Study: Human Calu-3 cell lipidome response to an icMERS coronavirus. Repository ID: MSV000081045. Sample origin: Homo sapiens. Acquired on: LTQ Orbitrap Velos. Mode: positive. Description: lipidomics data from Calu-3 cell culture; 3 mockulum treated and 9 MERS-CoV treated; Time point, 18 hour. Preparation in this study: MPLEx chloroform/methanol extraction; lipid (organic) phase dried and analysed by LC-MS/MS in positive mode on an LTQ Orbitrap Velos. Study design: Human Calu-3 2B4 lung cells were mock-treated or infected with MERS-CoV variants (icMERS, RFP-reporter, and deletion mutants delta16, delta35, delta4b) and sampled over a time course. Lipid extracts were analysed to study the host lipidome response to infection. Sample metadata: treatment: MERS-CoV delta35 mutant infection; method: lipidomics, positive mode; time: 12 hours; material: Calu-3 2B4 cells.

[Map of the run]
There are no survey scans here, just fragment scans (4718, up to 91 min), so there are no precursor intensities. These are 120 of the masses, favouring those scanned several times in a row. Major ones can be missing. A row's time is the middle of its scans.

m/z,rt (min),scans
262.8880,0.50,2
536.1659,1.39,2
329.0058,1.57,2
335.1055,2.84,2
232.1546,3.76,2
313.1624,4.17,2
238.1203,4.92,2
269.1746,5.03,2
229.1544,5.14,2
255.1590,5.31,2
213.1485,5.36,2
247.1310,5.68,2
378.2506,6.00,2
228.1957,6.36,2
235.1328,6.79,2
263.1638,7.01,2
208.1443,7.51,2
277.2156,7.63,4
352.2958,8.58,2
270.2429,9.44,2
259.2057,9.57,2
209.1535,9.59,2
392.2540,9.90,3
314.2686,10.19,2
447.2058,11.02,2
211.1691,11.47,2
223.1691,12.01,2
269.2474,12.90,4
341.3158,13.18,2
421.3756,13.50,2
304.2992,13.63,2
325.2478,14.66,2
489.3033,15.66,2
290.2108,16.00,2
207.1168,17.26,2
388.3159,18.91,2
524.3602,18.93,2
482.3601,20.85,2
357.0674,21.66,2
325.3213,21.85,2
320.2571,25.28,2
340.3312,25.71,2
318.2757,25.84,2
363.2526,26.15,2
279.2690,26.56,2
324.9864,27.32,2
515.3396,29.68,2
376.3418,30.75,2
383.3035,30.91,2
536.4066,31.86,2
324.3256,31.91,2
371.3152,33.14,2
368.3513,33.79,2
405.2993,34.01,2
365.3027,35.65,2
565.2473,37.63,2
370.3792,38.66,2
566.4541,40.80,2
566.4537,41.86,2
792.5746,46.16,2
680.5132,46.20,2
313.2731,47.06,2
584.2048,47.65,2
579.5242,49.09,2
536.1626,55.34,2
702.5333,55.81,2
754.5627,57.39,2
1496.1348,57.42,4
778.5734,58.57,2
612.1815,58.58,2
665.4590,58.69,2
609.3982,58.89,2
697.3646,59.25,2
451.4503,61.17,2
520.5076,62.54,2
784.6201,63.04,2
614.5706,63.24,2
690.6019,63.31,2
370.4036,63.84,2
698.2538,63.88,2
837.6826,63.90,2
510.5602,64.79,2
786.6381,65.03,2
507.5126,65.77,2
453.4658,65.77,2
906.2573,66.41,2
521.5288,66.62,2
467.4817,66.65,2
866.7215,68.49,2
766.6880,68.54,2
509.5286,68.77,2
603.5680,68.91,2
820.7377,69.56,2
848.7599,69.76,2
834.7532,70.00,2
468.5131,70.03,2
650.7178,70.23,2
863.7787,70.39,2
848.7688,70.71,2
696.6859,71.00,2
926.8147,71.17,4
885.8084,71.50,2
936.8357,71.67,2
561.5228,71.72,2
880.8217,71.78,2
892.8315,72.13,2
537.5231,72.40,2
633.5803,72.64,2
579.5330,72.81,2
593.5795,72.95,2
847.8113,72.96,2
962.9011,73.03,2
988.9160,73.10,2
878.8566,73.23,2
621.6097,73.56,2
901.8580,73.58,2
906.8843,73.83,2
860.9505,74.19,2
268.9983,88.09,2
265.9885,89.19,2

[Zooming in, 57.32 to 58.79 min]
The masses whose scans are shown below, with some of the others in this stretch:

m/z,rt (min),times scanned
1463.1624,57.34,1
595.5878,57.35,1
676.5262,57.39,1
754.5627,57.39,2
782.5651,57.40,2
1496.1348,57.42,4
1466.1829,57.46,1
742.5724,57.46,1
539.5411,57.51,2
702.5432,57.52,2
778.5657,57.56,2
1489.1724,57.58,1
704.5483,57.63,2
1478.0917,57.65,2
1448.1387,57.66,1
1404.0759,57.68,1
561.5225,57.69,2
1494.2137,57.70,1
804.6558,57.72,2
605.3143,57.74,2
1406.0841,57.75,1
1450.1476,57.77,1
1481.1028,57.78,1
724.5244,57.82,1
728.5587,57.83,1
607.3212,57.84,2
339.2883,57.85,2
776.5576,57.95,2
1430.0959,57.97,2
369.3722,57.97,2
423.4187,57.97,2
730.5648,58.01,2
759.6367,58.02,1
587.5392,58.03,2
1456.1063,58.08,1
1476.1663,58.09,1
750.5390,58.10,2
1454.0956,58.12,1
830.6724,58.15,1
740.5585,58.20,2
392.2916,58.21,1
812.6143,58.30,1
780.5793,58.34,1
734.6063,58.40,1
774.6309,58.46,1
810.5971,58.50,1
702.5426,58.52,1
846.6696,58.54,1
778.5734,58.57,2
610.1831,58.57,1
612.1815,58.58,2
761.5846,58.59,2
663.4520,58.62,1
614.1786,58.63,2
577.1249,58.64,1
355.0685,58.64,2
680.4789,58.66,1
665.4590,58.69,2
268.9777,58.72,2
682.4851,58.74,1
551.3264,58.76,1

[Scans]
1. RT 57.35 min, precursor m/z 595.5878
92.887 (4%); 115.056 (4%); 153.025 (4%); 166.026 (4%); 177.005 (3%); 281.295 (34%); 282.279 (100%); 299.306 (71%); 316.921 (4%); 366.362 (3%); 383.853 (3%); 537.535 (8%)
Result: Ranked ion formulas (unconfirmed): C36H75N4O2+, score 0.39. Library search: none.

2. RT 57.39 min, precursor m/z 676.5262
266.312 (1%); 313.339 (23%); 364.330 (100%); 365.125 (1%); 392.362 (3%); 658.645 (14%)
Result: Tentative composition C37H75NO7P+. This scan alone may not settle the call. Some main peaks are unassigned, so the spectrum may be mixed.

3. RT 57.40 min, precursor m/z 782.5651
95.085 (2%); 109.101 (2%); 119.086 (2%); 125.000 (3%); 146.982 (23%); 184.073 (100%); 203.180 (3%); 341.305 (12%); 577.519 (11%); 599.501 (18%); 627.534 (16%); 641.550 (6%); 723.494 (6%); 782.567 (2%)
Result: Tentative composition C42H82NNaO8P+.
Peaks: 782.567 = precursor; 723.494 = C39H73NaO8P+ (loss of C3H9N); 599.501 = C37H68NaO4+; 341.305 = C21H41O3+; 146.982 = C2H5NaO4P+

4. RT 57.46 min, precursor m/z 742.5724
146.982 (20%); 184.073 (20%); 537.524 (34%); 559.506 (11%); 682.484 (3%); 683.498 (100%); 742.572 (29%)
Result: Tentative composition C40H82NNaO7P+. Class: Glycerophospholipids.
Peaks: 742.572 = precursor; 683.498 = C37H73NaO7P+ (loss of C3H9N); 537.524 = C35H69O3+; 146.982 = C2H5NaO4P+

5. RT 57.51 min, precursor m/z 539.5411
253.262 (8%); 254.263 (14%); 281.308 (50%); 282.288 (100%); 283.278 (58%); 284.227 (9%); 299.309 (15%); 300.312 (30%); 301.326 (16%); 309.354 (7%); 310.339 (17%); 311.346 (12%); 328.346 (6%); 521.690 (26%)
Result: Tentative composition C34H69N2O2+. What was isolated is the M+2 isotope of that ion.

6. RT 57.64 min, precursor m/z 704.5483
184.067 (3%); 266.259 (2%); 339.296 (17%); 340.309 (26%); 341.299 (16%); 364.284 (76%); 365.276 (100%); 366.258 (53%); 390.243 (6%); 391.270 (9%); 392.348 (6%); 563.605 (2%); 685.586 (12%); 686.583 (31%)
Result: Tentative composition C39H77NO7P+. What was isolated is the M+2 isotope of that ion.

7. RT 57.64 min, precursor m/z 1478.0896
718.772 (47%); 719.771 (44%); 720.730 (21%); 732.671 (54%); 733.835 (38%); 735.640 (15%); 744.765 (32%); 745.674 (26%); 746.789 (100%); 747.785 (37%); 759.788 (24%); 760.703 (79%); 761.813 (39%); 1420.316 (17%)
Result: Tentative composition C82H156N2NaO14P2+. Another ion of the same compound would help confirm this. Some main peaks are unassigned, so the spectrum may be mixed.

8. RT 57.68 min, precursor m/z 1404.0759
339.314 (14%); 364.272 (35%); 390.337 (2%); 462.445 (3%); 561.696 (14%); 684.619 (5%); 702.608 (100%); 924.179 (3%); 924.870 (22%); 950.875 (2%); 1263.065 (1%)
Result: Ion formula C78H153N2O14P2+; adduct and structure open. Another ion of the same compound would help confirm this. Some main peaks are unassigned, so the spectrum may be mixed.

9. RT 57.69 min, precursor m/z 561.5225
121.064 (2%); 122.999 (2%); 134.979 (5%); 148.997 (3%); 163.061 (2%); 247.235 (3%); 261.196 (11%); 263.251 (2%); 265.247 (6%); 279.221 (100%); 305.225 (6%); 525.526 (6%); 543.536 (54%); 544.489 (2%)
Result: Tentative composition C37H69O3+. This scan alone may not settle the call. Some main peaks are unassigned, so the spectrum may be mixed.

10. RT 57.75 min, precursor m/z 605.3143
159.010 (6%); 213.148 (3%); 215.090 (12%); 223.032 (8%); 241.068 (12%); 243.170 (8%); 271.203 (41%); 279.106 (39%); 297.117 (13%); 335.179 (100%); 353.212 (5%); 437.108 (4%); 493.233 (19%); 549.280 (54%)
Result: Likely Bis (2,4-di-tert-butylphenyl) pentaerythritol diphosphite, CC(C)(C)c1ccc(OP2OCC3(CO2)COP(Oc2ccc(C(C)(C)C)cc2C(C)(C)C)OC3)c(C(C)(C)C)c1 (C33H50O6P2, [M+H]+). Class: Benzene and substituted derivatives. This scan alone may not settle the call.
Ranked candidates for C33H50O6P2 [M+H]+: Bis (2,4-di-tert-butylphenyl) pentaerythritol diphosphite, CC(C)(C)c1ccc(OP2OCC3(CO2)COP(Oc2ccc(C(C)(C)C)cc2C(C)(C)C)OC3)c(C(C)(C)C)c1 73%; none of these 27%
Peaks: 353.212 = C23H29O3+; 335.179 = C19H28O3P+

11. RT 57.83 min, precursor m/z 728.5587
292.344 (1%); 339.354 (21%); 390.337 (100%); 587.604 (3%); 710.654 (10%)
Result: A weak lead: PE 36:1, C41H80NO8P, [M+H-H2O]+.
Peaks: 390.337 = C25H44NO2+

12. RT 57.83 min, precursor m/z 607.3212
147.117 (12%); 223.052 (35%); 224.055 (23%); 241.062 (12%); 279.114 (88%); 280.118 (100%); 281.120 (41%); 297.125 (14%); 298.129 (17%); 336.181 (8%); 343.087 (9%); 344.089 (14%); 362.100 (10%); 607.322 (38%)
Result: Tentative composition C33H51O6P2+. What was isolated is the M+2 isotope of that ion.

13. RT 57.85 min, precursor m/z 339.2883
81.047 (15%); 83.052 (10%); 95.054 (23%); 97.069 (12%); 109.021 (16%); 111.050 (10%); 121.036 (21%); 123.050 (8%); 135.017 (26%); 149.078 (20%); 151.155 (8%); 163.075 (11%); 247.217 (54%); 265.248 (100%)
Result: Ion formula C21H39O3+; adduct and structure open. This scan alone may not settle the call. Some main peaks are unassigned, so the spectrum may be mixed.

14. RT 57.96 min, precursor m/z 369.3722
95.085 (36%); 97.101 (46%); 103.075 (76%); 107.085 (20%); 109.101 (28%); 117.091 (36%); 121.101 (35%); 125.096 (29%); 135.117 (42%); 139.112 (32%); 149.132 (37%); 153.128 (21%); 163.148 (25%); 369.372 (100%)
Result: Tentative composition C24H49O2+. Class: Fatty Acyls.
Peaks: 369.372 = precursor; 163.148 = C12H19+; 153.128 = C10H17O+; 149.132 = C11H17+; 139.112 = C9H15O+; 135.117 = C10H15+; 125.096 = C8H13O+; 121.101 = C9H13+; 117.091 = C6H13O2+; 109.101 = C8H13+; 107.085 = C8H11+; 103.075 = C5H11O2+; 97.101 = C7H13+; 95.085 = C7H11+

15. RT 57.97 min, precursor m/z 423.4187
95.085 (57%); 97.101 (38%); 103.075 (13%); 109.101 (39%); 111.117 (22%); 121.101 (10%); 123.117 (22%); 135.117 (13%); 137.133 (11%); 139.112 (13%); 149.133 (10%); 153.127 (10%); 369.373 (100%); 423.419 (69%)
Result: Ranked ion formulas (unconfirmed): C28H55O2+, score 0.90. Assuming C28H55O2+: assigned ions: 369.373 C24H49O2+, 153.127 C10H17O+, 149.133 C11H17+, 139.112 C9H15O+, 137.133 C10H17+, 135.117 C10H15+, 123.117 C9H15+, 121.101 C9H13+, 111.117 C8H15+, 109.101 C8H13+, 103.075 C5H11O2+, 97.101 C7H13+, 95.085 C7H11+. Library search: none.

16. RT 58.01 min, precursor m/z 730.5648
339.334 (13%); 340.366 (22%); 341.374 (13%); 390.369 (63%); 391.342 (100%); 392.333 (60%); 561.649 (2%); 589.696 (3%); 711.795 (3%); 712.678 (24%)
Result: Tentative composition C41H79NO7P+. What was isolated is the M+2 isotope of that ion.

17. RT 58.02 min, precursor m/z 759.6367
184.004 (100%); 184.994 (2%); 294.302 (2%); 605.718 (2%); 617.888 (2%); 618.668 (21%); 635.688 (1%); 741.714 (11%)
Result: Tentative composition C43H88N2O6P+.

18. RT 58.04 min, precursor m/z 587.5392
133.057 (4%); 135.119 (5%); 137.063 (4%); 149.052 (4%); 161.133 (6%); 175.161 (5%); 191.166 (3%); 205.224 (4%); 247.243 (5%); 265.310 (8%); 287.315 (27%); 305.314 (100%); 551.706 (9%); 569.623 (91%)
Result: Tentative composition C39H71O3+. This scan alone may not settle the call. Some main peaks are unassigned, so the spectrum may be mixed.

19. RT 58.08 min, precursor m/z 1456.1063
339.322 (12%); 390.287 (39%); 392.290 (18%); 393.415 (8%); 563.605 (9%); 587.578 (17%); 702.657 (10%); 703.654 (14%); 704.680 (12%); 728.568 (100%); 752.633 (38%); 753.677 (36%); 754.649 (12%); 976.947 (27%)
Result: Tentative composition C82H157N2O14P2+. Another ion of the same compound would help confirm this. Some main peaks are unassigned, so the spectrum may be mixed.

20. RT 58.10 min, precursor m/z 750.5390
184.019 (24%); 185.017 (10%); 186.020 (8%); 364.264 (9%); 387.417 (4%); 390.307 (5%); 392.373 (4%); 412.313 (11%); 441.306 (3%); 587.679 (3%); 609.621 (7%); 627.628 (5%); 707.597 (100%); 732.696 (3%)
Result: Ion formula C41H78NNaO7P+; adduct and structure open. This scan alone may not settle the call. Some main peaks are unassigned, so the spectrum may be mixed.

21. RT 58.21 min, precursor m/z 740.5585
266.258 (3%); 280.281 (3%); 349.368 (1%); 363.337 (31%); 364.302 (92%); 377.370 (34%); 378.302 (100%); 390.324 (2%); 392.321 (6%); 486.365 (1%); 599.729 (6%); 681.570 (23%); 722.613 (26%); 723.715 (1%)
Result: Ion formula C42H79NO7P+; adduct and structure open.

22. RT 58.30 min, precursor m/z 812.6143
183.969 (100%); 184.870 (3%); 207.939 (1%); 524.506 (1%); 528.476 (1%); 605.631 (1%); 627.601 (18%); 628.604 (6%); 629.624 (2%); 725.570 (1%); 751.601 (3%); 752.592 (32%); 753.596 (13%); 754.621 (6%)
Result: Ion formula C46H87NO8P+; adduct and structure open. This scan alone may not settle the call. Some main peaks are unassigned, so the spectrum may be mixed.

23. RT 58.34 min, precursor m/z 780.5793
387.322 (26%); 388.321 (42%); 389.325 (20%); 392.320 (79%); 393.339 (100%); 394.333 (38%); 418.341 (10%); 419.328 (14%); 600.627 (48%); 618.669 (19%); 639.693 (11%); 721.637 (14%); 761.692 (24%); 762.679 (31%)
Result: Tentative composition C45H81NO7P+. What was isolated is the M+2 isotope of that ion.

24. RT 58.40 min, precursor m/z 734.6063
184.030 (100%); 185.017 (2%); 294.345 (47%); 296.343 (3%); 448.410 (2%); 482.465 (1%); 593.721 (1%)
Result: Tentative composition C41H85NO7P+. This scan alone may not settle the call.

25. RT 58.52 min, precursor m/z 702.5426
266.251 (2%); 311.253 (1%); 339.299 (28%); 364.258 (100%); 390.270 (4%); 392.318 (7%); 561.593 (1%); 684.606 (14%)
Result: Ion formula C39H77NO7P+; adduct and structure open. This scan alone may not settle the call.

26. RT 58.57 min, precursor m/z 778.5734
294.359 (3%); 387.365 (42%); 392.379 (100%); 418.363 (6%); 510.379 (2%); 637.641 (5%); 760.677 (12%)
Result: Ion formula C45H81NO7P+; adduct and structure open. This scan alone may not settle the call. Some main peaks are unassigned, so the spectrum may be mixed.

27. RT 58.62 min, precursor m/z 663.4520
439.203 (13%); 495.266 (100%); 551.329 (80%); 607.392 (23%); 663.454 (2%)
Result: Likely Tris(2,4-di-tert-butylphenyl)phosphate, CC(C)(C)c1ccc(OP(=O)(Oc2ccc(C(C)(C)C)cc2C(C)(C)C)Oc2ccc(C(C)(C)C)cc2C(C)(C)C)c(C(C)(C)C)c1 or a close isomer (C42H63O4P, [M+H]+). Class: Organic phosphoric acids and derivatives.
Ranked candidates for C42H63O4P [M+H]+: Tris(2,4-di-tert-butylphenyl)phosphate, CC(C)(C)c1ccc(OP(=O)(Oc2ccc(C(C)(C)C)cc2C(C)(C)C)Oc2ccc(C(C)(C)C)cc2C(C)(C)C)c(C(C)(C)C)c1 40%; tris(3,5-ditert-butylphenyl) phosphate, CC(C)(C)c1cc(OP(=O)(Oc2cc(C(C)(C)C)cc(C(C)(C)C)c2)Oc2cc(C(C)(C)C)cc(C(C)(C)C)c2)cc(C(C)(C)C)c1 4%; none of these 56%
Peaks: 663.454 = precursor; 607.392 = C38H56O4P+ (loss of C4H8); 551.329 = C34H48O4P+; 495.266 = C30H40O4P+; 439.203 = C26H32O4P+

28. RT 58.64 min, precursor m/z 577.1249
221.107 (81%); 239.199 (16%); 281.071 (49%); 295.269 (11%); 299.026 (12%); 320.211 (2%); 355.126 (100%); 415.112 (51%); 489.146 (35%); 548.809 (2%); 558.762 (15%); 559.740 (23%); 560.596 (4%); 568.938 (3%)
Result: Reads as siloxane background ion. This scan alone may not settle the call.

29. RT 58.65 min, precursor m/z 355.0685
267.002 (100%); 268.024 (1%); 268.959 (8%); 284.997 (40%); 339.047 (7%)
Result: Reads as siloxane background ion. This scan alone may not settle the call.

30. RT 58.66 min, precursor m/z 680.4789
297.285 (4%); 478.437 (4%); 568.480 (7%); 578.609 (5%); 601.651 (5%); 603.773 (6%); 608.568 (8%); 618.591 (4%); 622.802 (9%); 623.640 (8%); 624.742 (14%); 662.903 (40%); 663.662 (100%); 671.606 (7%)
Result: Tentative composition C42H67NO4P+. Another ion of the same compound would help confirm this. Some main peaks are unassigned, so the spectrum may be mixed.

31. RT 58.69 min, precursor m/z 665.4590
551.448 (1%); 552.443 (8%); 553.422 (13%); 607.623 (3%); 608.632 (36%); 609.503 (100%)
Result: Tentative composition C42H64O4P+. What was isolated is the M+2 isotope of that ion.

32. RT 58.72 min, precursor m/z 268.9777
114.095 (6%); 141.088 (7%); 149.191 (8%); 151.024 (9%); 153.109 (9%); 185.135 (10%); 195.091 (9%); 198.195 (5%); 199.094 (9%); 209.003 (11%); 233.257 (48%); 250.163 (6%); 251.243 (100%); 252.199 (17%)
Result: Reads as inorganic or metal-containing ion. This scan alone may not settle the call.

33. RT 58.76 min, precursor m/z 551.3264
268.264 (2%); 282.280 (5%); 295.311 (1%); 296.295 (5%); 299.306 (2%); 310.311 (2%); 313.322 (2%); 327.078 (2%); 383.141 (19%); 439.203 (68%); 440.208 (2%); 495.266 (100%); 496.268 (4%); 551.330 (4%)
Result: Tentatively bis(2,4-ditert-butylphenyl) phenyl phosphate, CC(C)(C)c1ccc(OP(=O)(Oc2ccccc2)Oc2ccc(C(C)(C)C)cc2C(C)(C)C)c(C(C)(C)C)c1 (C34H47O4P, [M+H]+). Class: Organic phosphoric acids and derivatives.
Ranked candidates for C34H47O4P [M+H]+: bis(2,4-ditert-butylphenyl) phenyl phosphate, CC(C)(C)c1ccc(OP(=O)(Oc2ccccc2)Oc2ccc(C(C)(C)C)cc2C(C)(C)C)c(C(C)(C)C)c1 54%; none of these 46%
Peaks: 551.330 = precursor; 495.266 = C30H40O4P+ (loss of C4H8); 439.203 = C26H32O4P+; 383.141 = C22H24O4P+

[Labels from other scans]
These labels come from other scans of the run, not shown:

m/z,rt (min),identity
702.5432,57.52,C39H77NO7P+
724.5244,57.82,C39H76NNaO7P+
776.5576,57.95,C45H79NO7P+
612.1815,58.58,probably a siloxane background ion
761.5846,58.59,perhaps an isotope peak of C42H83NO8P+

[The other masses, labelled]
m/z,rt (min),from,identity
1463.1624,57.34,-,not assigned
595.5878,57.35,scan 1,not assigned
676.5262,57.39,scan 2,tentatively C37H75NO7P+ (the spectrum may be mixed)
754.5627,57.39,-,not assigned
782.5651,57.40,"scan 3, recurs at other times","tentatively C42H82NNaO8P+ (perhaps background, or a peak's tail)"
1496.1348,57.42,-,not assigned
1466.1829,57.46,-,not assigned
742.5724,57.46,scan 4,tentatively C40H82NNaO7P+
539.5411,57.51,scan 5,perhaps an isotope peak of C34H69N2O2+
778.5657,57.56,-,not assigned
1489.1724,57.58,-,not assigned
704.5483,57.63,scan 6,perhaps an isotope peak of C39H77NO7P+
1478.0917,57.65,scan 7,tentatively C82H156N2NaO14P2+ (the spectrum may be mixed)
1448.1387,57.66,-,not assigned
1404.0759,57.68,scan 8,probably C78H153N2O14P2+ (the spectrum may be mixed)
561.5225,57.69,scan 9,tentatively C37H69O3+ (the spectrum may be mixed)
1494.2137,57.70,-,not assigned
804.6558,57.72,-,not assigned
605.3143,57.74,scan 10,"likely Bis (2,4-di-tert-butylphenyl) pentaerythritol diphosphite, C33H50O6P2 [M+H]+, usually a lab contaminant"
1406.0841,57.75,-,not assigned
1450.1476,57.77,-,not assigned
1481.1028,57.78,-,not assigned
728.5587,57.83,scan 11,"tentatively PE 36:1, C41H80NO8P [M+H-H2O]+"
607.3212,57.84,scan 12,perhaps an isotope peak of C33H51O6P2+
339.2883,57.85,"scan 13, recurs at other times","probably C21H39O3+ (the spectrum may be mixed) (perhaps background, or a peak's tail)"
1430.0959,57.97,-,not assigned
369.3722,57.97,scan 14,tentatively C24H49O2+
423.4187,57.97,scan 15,not assigned
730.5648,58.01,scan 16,perhaps an isotope peak of C41H79NO7P+
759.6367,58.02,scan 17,tentatively C43H88N2O6P+
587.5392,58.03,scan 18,tentatively C39H71O3+ (the spectrum may be mixed)
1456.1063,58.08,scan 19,tentatively C82H157N2O14P2+ (the spectrum may be mixed)
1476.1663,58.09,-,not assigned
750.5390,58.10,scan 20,probably C41H78NNaO7P+ (the spectrum may be mixed)
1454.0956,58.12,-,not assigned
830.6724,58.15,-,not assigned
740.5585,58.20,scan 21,probably C42H79NO7P+
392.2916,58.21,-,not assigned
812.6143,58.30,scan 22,probably C46H87NO8P+ (the spectrum may be mixed)
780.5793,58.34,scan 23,perhaps an isotope peak of C45H81NO7P+
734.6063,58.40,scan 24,tentatively C41H85NO7P+
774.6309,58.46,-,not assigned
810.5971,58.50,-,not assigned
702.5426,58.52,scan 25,probably C39H77NO7P+
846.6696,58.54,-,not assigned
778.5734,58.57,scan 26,probably C45H81NO7P+ (the spectrum may be mixed)
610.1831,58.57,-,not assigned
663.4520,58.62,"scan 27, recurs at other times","likely Tris(2,4-di-tert-butylphenyl)phosphate or an isomer, C42H63O4P [M+H]+, usually a lab contaminant (perhaps background, or a peak's tail)"
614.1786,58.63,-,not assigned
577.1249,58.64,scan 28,probably a siloxane background ion
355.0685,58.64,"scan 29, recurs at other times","probably a siloxane background ion (perhaps background, or a peak's tail)"
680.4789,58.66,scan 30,tentatively C42H67NO4P+ (the spectrum may be mixed)
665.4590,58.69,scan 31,perhaps an isotope peak of C42H64O4P+
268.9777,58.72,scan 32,probably an inorganic or metal-containing ion
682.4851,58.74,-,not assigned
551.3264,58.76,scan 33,"tentatively bis(2,4-ditert-butylphenyl) phenyl phosphate, C34H47O4P [M+H]+, usually a lab contaminant"